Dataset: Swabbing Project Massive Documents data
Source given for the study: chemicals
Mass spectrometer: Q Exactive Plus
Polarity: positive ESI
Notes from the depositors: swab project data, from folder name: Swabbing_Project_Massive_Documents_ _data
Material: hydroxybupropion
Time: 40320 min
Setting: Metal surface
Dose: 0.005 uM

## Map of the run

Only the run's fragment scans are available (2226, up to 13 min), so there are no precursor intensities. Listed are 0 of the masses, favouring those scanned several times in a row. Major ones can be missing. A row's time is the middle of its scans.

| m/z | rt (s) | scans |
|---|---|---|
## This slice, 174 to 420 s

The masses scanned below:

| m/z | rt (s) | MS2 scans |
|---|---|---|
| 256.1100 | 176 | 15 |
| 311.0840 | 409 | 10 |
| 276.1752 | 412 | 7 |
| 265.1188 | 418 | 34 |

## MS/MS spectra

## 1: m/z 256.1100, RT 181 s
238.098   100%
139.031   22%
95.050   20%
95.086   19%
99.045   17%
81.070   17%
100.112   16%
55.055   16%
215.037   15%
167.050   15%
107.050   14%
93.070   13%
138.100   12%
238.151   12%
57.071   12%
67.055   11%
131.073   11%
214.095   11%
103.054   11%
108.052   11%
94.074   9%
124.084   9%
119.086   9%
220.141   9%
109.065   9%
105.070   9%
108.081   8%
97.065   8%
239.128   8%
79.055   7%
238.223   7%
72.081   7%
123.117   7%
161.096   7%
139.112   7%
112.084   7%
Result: C13H19ClNO2+; most likely C13H18ClNO2 as [M+H]+. No structure assigned.
Annotated peaks:
- 238.098 C13H17ClNO+
- 167.050 C9H10ClN+•
- 161.096 C11H13O+
- 139.112 C9H15O+
- 139.031 C8H8Cl+
- 131.073 C9H9N+•
- 123.117 C9H15+
- 119.086 C9H11+
- 109.065 C7H9O+
- 108.081 C7H10N+
- 107.050 C7H7O+
- 105.070 C8H9+
- 103.054 C8H7+
- 100.112 C6H14N+
- 99.045 C5H7O2+
- 97.065 C6H9O+
- 95.086 C7H11+
- 95.050 C6H7O+
- 93.070 C7H9+
- 81.070 C6H9+
- 79.055 C6H7+
- 72.081 C4H10N+
- 67.055 C5H7+
- 57.071 C4H9+
- 55.055 C4H7+
Possible structures for C13H18ClNO2 [M+H]+ (probability):
- Radafaxine, CC1NC(C)(C)COC1(O)c1cccc(Cl)c1: 0.08
- hydroxybupropion, CC(NC(C)(C)CO)C(=O)c1cccc(Cl)c1: 0.06
- not listed: 0.86

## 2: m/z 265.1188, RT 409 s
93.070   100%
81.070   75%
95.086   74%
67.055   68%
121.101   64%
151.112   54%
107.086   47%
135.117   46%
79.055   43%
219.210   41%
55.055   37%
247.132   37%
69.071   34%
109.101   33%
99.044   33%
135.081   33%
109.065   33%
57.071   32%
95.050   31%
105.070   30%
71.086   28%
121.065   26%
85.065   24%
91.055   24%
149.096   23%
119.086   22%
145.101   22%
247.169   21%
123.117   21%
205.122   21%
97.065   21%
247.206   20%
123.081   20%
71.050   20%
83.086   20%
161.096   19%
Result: Composition C13H17N2O4+; not identified further. This scan alone may not settle the call.
Annotated peaks:
- 161.096 C11H13O+
- 151.112 C10H15O+
- 149.096 C10H13O+
- 145.101 C11H13+
- 135.117 C10H15+
- 135.081 C9H11O+
- 123.117 C9H15+
- 123.081 C8H11O+
- 121.065 C8H9O+
- 119.086 C9H11+
- 109.101 C8H13+
- 109.065 C7H9O+
- 107.086 C8H11+
- 105.070 C8H9+
- 99.044 C5H7O2+
- 97.065 C6H9O+
- 95.086 C7H11+
- 95.050 C6H7O+
- 93.070 C7H9+
- 91.055 C7H7+
- 85.065 C5H9O+
- 83.086 C6H11+
- 81.070 C6H9+
- 79.055 C6H7+
- 71.086 C5H11+
- 71.050 C4H7O+
- 69.071 C5H9+
- 67.055 C5H7+
- 57.071 C4H9+
- 55.055 C4H7+

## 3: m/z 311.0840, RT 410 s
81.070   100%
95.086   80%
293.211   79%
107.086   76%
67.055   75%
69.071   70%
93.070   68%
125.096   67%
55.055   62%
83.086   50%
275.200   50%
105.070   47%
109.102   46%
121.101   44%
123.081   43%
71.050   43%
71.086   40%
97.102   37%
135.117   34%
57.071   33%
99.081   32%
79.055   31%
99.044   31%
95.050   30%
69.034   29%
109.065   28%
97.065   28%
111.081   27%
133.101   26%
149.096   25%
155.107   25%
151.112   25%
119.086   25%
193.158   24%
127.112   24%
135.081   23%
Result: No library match. No formula scored well. Small ions: 119.086 C9H11+, 109.102 C8H13+, 107.086 C8H11+, 105.070 C8H9+, 97.102 C7H13+, 95.086 C7H11+, 93.070 C7H9+, 83.086 C6H11+, 81.070 C6H9+, 79.055 C6H7+, 71.086 C5H11+, 71.050 C4H7O+, 69.071 C5H9+, 69.034 C4H5O+, 67.055 C5H7+, 57.071 C4H9+, 55.055 C4H7+.

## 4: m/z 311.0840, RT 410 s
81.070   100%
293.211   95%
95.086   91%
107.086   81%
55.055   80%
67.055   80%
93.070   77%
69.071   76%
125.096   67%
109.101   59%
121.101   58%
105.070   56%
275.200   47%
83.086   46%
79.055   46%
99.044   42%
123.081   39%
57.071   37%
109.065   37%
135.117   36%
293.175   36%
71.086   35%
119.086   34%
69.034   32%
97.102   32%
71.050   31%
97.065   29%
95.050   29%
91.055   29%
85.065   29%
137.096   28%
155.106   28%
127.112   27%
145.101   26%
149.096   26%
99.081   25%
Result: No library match. No formula scored well. Small ions: 145.101 C11H13+, 119.086 C9H11+, 109.101 C8H13+, 107.086 C8H11+, 105.070 C8H9+, 97.102 C7H13+, 95.086 C7H11+, 93.070 C7H9+, 91.055 C7H7+, 83.086 C6H11+, 81.070 C6H9+, 79.055 C6H7+, 71.086 C5H11+, 71.050 C4H7O+, 69.071 C5H9+, 69.034 C4H5O+, 67.055 C5H7+, 57.071 C4H9+, 55.055 C4H7+. Possible markers: 91.055 (benzyl or tropylium).

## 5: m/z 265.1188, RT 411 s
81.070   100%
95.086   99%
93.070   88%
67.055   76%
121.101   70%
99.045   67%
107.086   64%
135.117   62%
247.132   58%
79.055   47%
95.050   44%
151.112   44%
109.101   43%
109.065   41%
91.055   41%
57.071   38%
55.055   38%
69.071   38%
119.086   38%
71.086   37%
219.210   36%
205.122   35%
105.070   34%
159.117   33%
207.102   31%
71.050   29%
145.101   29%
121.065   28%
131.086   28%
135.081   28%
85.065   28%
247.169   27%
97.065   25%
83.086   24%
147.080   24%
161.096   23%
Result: Composition C13H17N2O4+; not identified further. This scan alone may not settle the call.
Annotated peaks:
- 207.102 C12H15O3+
- 161.096 C11H13O+
- 159.117 C12H15+
- 151.112 C10H15O+
- 147.080 C10H11O+
- 145.101 C11H13+
- 135.117 C10H15+
- 135.081 C9H11O+
- 131.086 C10H11+
- 121.065 C8H9O+
- 119.086 C9H11+
- 109.101 C8H13+
- 109.065 C7H9O+
- 107.086 C8H11+
- 105.070 C8H9+
- 99.045 C5H7O2+
- 97.065 C6H9O+
- 95.086 C7H11+
- 95.050 C6H7O+
- 93.070 C7H9+
- 91.055 C7H7+
- 85.065 C5H9O+
- 83.086 C6H11+
- 81.070 C6H9+
- 79.055 C6H7+
- 71.086 C5H11+
- 71.050 C4H7O+
- 69.071 C5H9+
- 67.055 C5H7+
- 57.071 C4H9+
- 55.055 C4H7+

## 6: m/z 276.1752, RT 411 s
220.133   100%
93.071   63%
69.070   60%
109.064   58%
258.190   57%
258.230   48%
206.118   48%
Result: Composition C20H22N+; not identified further. This scan alone may not settle the call.

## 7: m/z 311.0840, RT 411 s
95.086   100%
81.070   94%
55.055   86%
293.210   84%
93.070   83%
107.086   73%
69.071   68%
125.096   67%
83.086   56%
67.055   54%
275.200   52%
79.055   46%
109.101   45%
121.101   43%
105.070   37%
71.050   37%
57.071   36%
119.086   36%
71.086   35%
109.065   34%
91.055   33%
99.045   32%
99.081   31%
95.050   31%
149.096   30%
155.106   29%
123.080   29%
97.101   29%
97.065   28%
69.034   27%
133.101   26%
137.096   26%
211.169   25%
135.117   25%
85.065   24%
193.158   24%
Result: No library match. Candidate ion formulas, none certain: C19H16ClO2+, score 0.40; C18H16O3P+, score 0.39. Small ions: 119.086 C9H11+, 109.101 C8H13+, 107.086 C8H11+, 105.070 C8H9+, 99.045 C5H7O2+, 97.101 C7H13+, 95.086 C7H11+, 95.050 C6H7O+, 93.070 C7H9+, 91.055 C7H7+, 83.086 C6H11+, 81.070 C6H9+, 79.055 C6H7+, 71.086 C5H11+, 71.050 C4H7O+, 69.071 C5H9+, 69.034 C4H5O+, 67.055 C5H7+, 57.071 C4H9+, 55.055 C4H7+. Possible markers: 91.055 (benzyl or tropylium).

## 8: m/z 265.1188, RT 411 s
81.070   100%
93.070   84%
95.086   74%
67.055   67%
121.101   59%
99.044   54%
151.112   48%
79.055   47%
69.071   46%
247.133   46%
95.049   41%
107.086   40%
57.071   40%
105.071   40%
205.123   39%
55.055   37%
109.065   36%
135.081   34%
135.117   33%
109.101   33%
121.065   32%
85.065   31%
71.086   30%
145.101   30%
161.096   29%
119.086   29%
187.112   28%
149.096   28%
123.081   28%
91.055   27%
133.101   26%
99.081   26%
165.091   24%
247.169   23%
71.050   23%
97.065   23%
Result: Composition C13H17N2O4+; not identified further. This scan alone may not settle the call.
Annotated peaks:
- 165.091 C10H13O2+
- 161.096 C11H13O+
- 151.112 C10H15O+
- 149.096 C10H13O+
- 145.101 C11H13+
- 135.117 C10H15+
- 135.081 C9H11O+
- 133.101 C10H13+
- 123.081 C8H11O+
- 121.065 C8H9O+
- 119.086 C9H11+
- 109.101 C8H13+
- 109.065 C7H9O+
- 107.086 C8H11+
- 105.071 C8H9+
- 99.081 C6H11O+
- 99.044 C5H7O2+
- 97.065 C6H9O+
- 95.086 C7H11+
- 95.049 C6H7O+
- 93.070 C7H9+
- 91.055 C7H7+
- 85.065 C5H9O+
- 81.070 C6H9+
- 79.055 C6H7+
- 71.086 C5H11+
- 71.050 C4H7O+
- 69.071 C5H9+
- 67.055 C5H7+
- 57.071 C4H9+
- 55.055 C4H7+

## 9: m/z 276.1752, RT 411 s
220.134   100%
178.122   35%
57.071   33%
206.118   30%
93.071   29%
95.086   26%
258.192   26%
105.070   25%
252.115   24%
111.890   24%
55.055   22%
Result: Tentative composition C20H22N+. This scan alone may not settle the call.

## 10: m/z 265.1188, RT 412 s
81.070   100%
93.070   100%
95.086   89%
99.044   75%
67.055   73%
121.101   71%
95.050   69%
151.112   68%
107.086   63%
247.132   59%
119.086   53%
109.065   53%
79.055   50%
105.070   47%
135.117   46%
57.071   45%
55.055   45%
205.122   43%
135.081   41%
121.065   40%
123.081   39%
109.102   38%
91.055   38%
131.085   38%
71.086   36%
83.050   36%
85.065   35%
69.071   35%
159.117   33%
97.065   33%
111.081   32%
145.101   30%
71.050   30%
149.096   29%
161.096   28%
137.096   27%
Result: Composition C13H17N2O4+; not identified further. This scan alone may not settle the call.
Annotated peaks:
- 161.096 C11H13O+
- 159.117 C12H15+
- 151.112 C10H15O+
- 149.096 C10H13O+
- 145.101 C11H13+
- 137.096 C9H13O+
- 135.117 C10H15+
- 135.081 C9H11O+
- 131.085 C10H11+
- 123.081 C8H11O+
- 121.065 C8H9O+
- 119.086 C9H11+
- 111.081 C7H11O+
- 109.102 C8H13+
- 109.065 C7H9O+
- 107.086 C8H11+
- 105.070 C8H9+
- 99.044 C5H7O2+
- 97.065 C6H9O+
- 95.086 C7H11+
- 95.050 C6H7O+
- 93.070 C7H9+
- 91.055 C7H7+
- 85.065 C5H9O+
- 83.050 C5H7O+
- 81.070 C6H9+
- 79.055 C6H7+
- 71.086 C5H11+
- 71.050 C4H7O+
- 69.071 C5H9+
- 67.055 C5H7+
- 57.071 C4H9+
- 55.055 C4H7+

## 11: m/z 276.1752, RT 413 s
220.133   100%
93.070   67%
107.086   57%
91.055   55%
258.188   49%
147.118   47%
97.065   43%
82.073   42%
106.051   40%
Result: Composition C20H22N+; not identified further. This scan alone may not settle the call.

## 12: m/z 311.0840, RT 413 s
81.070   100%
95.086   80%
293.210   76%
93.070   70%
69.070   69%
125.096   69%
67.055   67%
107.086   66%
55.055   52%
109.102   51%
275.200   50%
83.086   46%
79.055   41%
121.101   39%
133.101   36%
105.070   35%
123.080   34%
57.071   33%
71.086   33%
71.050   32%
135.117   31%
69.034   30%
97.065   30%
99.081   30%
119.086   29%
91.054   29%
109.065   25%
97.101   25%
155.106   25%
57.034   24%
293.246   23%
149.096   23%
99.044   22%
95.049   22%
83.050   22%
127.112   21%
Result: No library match. No formula scored well. Small ions: 119.086 C9H11+, 109.102 C8H13+, 107.086 C8H11+, 105.070 C8H9+, 97.101 C7H13+, 95.086 C7H11+, 93.070 C7H9+, 91.054 C7H7+, 83.086 C6H11+, 81.070 C6H9+, 79.055 C6H7+, 71.086 C5H11+, 71.050 C4H7O+, 69.070 C5H9+, 69.034 C4H5O+, 67.055 C5H7+, 57.071 C4H9+, 57.034 C3H5O+, 55.055 C4H7+. Possible markers: 91.054 (benzyl or tropylium).

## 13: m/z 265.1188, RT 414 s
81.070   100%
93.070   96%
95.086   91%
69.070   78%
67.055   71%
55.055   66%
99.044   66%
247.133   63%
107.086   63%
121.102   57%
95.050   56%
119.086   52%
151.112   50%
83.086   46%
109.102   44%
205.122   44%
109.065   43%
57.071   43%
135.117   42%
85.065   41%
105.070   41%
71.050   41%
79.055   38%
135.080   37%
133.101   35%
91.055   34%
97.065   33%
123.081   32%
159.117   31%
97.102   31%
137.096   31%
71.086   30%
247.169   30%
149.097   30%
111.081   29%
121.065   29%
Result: Composition C13H17N2O4+; not identified further. This scan alone may not settle the call.
Annotated peaks:
- 159.117 C12H15+
- 151.112 C10H15O+
- 149.097 C10H13O+
- 137.096 C9H13O+
- 135.117 C10H15+
- 135.080 C9H11O+
- 133.101 C10H13+
- 123.081 C8H11O+
- 121.065 C8H9O+
- 119.086 C9H11+
- 111.081 C7H11O+
- 109.102 C8H13+
- 109.065 C7H9O+
- 107.086 C8H11+
- 105.070 C8H9+
- 99.044 C5H7O2+
- 97.102 C7H13+
- 97.065 C6H9O+
- 95.086 C7H11+
- 95.050 C6H7O+
- 93.070 C7H9+
- 91.055 C7H7+
- 85.065 C5H9O+
- 83.086 C6H11+
- 81.070 C6H9+
- 79.055 C6H7+
- 71.086 C5H11+
- 71.050 C4H7O+
- 69.070 C5H9+
- 67.055 C5H7+
- 57.071 C4H9+
- 55.055 C4H7+

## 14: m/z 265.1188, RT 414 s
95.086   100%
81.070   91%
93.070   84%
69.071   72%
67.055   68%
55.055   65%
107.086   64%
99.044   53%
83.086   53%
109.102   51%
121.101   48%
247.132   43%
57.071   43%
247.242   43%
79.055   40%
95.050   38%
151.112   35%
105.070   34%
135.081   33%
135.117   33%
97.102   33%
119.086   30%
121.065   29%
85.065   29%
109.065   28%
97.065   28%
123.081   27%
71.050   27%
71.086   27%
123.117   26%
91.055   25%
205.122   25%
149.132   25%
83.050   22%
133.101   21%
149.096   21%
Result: Composition C13H17N2O4+; not identified further. This scan alone may not settle the call.
Annotated peaks:
- 151.112 C10H15O+
- 149.132 C11H17+
- 149.096 C10H13O+
- 135.117 C10H15+
- 135.081 C9H11O+
- 133.101 C10H13+
- 123.117 C9H15+
- 123.081 C8H11O+
- 121.065 C8H9O+
- 119.086 C9H11+
- 109.102 C8H13+
- 109.065 C7H9O+
- 107.086 C8H11+
- 105.070 C8H9+
- 99.044 C5H7O2+
- 97.102 C7H13+
- 97.065 C6H9O+
- 95.086 C7H11+
- 95.050 C6H7O+
- 93.070 C7H9+
- 91.055 C7H7+
- 85.065 C5H9O+
- 83.086 C6H11+
- 83.050 C5H7O+
- 81.070 C6H9+
- 79.055 C6H7+
- 71.086 C5H11+
- 71.050 C4H7O+
- 69.071 C5H9+
- 67.055 C5H7+
- 57.071 C4H9+
- 55.055 C4H7+

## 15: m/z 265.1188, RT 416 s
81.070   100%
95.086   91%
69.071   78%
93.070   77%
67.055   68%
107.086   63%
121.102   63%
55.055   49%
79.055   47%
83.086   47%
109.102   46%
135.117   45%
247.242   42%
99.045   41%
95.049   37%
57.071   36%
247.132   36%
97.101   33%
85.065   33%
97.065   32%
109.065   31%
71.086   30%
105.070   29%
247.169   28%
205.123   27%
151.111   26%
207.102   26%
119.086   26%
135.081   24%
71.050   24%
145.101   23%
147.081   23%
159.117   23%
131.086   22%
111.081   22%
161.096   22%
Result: Composition C13H17N2O4+; not identified further. This scan alone may not settle the call.
Annotated peaks:
- 207.102 C12H15O3+
- 161.096 C11H13O+
- 159.117 C12H15+
- 151.111 C10H15O+
- 147.081 C10H11O+
- 145.101 C11H13+
- 135.117 C10H15+
- 135.081 C9H11O+
- 131.086 C10H11+
- 119.086 C9H11+
- 111.081 C7H11O+
- 109.102 C8H13+
- 109.065 C7H9O+
- 107.086 C8H11+
- 105.070 C8H9+
- 99.045 C5H7O2+
- 97.101 C7H13+
- 97.065 C6H9O+
- 95.086 C7H11+
- 95.049 C6H7O+
- 93.070 C7H9+
- 85.065 C5H9O+
- 83.086 C6H11+
- 81.070 C6H9+
- 79.055 C6H7+
- 71.086 C5H11+
- 71.050 C4H7O+
- 69.071 C5H9+
- 67.055 C5H7+
- 57.071 C4H9+
- 55.055 C4H7+

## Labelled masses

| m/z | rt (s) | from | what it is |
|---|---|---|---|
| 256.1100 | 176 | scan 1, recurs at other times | probably C13H18ClNO2 [M+H]+ (perhaps background, or a peak's tail) |
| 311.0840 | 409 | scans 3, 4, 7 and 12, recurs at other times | unassigned (perhaps background, or a peak's tail) |
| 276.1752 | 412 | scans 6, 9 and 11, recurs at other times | probably C20H22N+ (perhaps background, or a peak's tail) |
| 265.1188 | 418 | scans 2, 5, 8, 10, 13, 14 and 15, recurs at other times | probably C13H17N2O4+ (perhaps background, or a peak's tail) |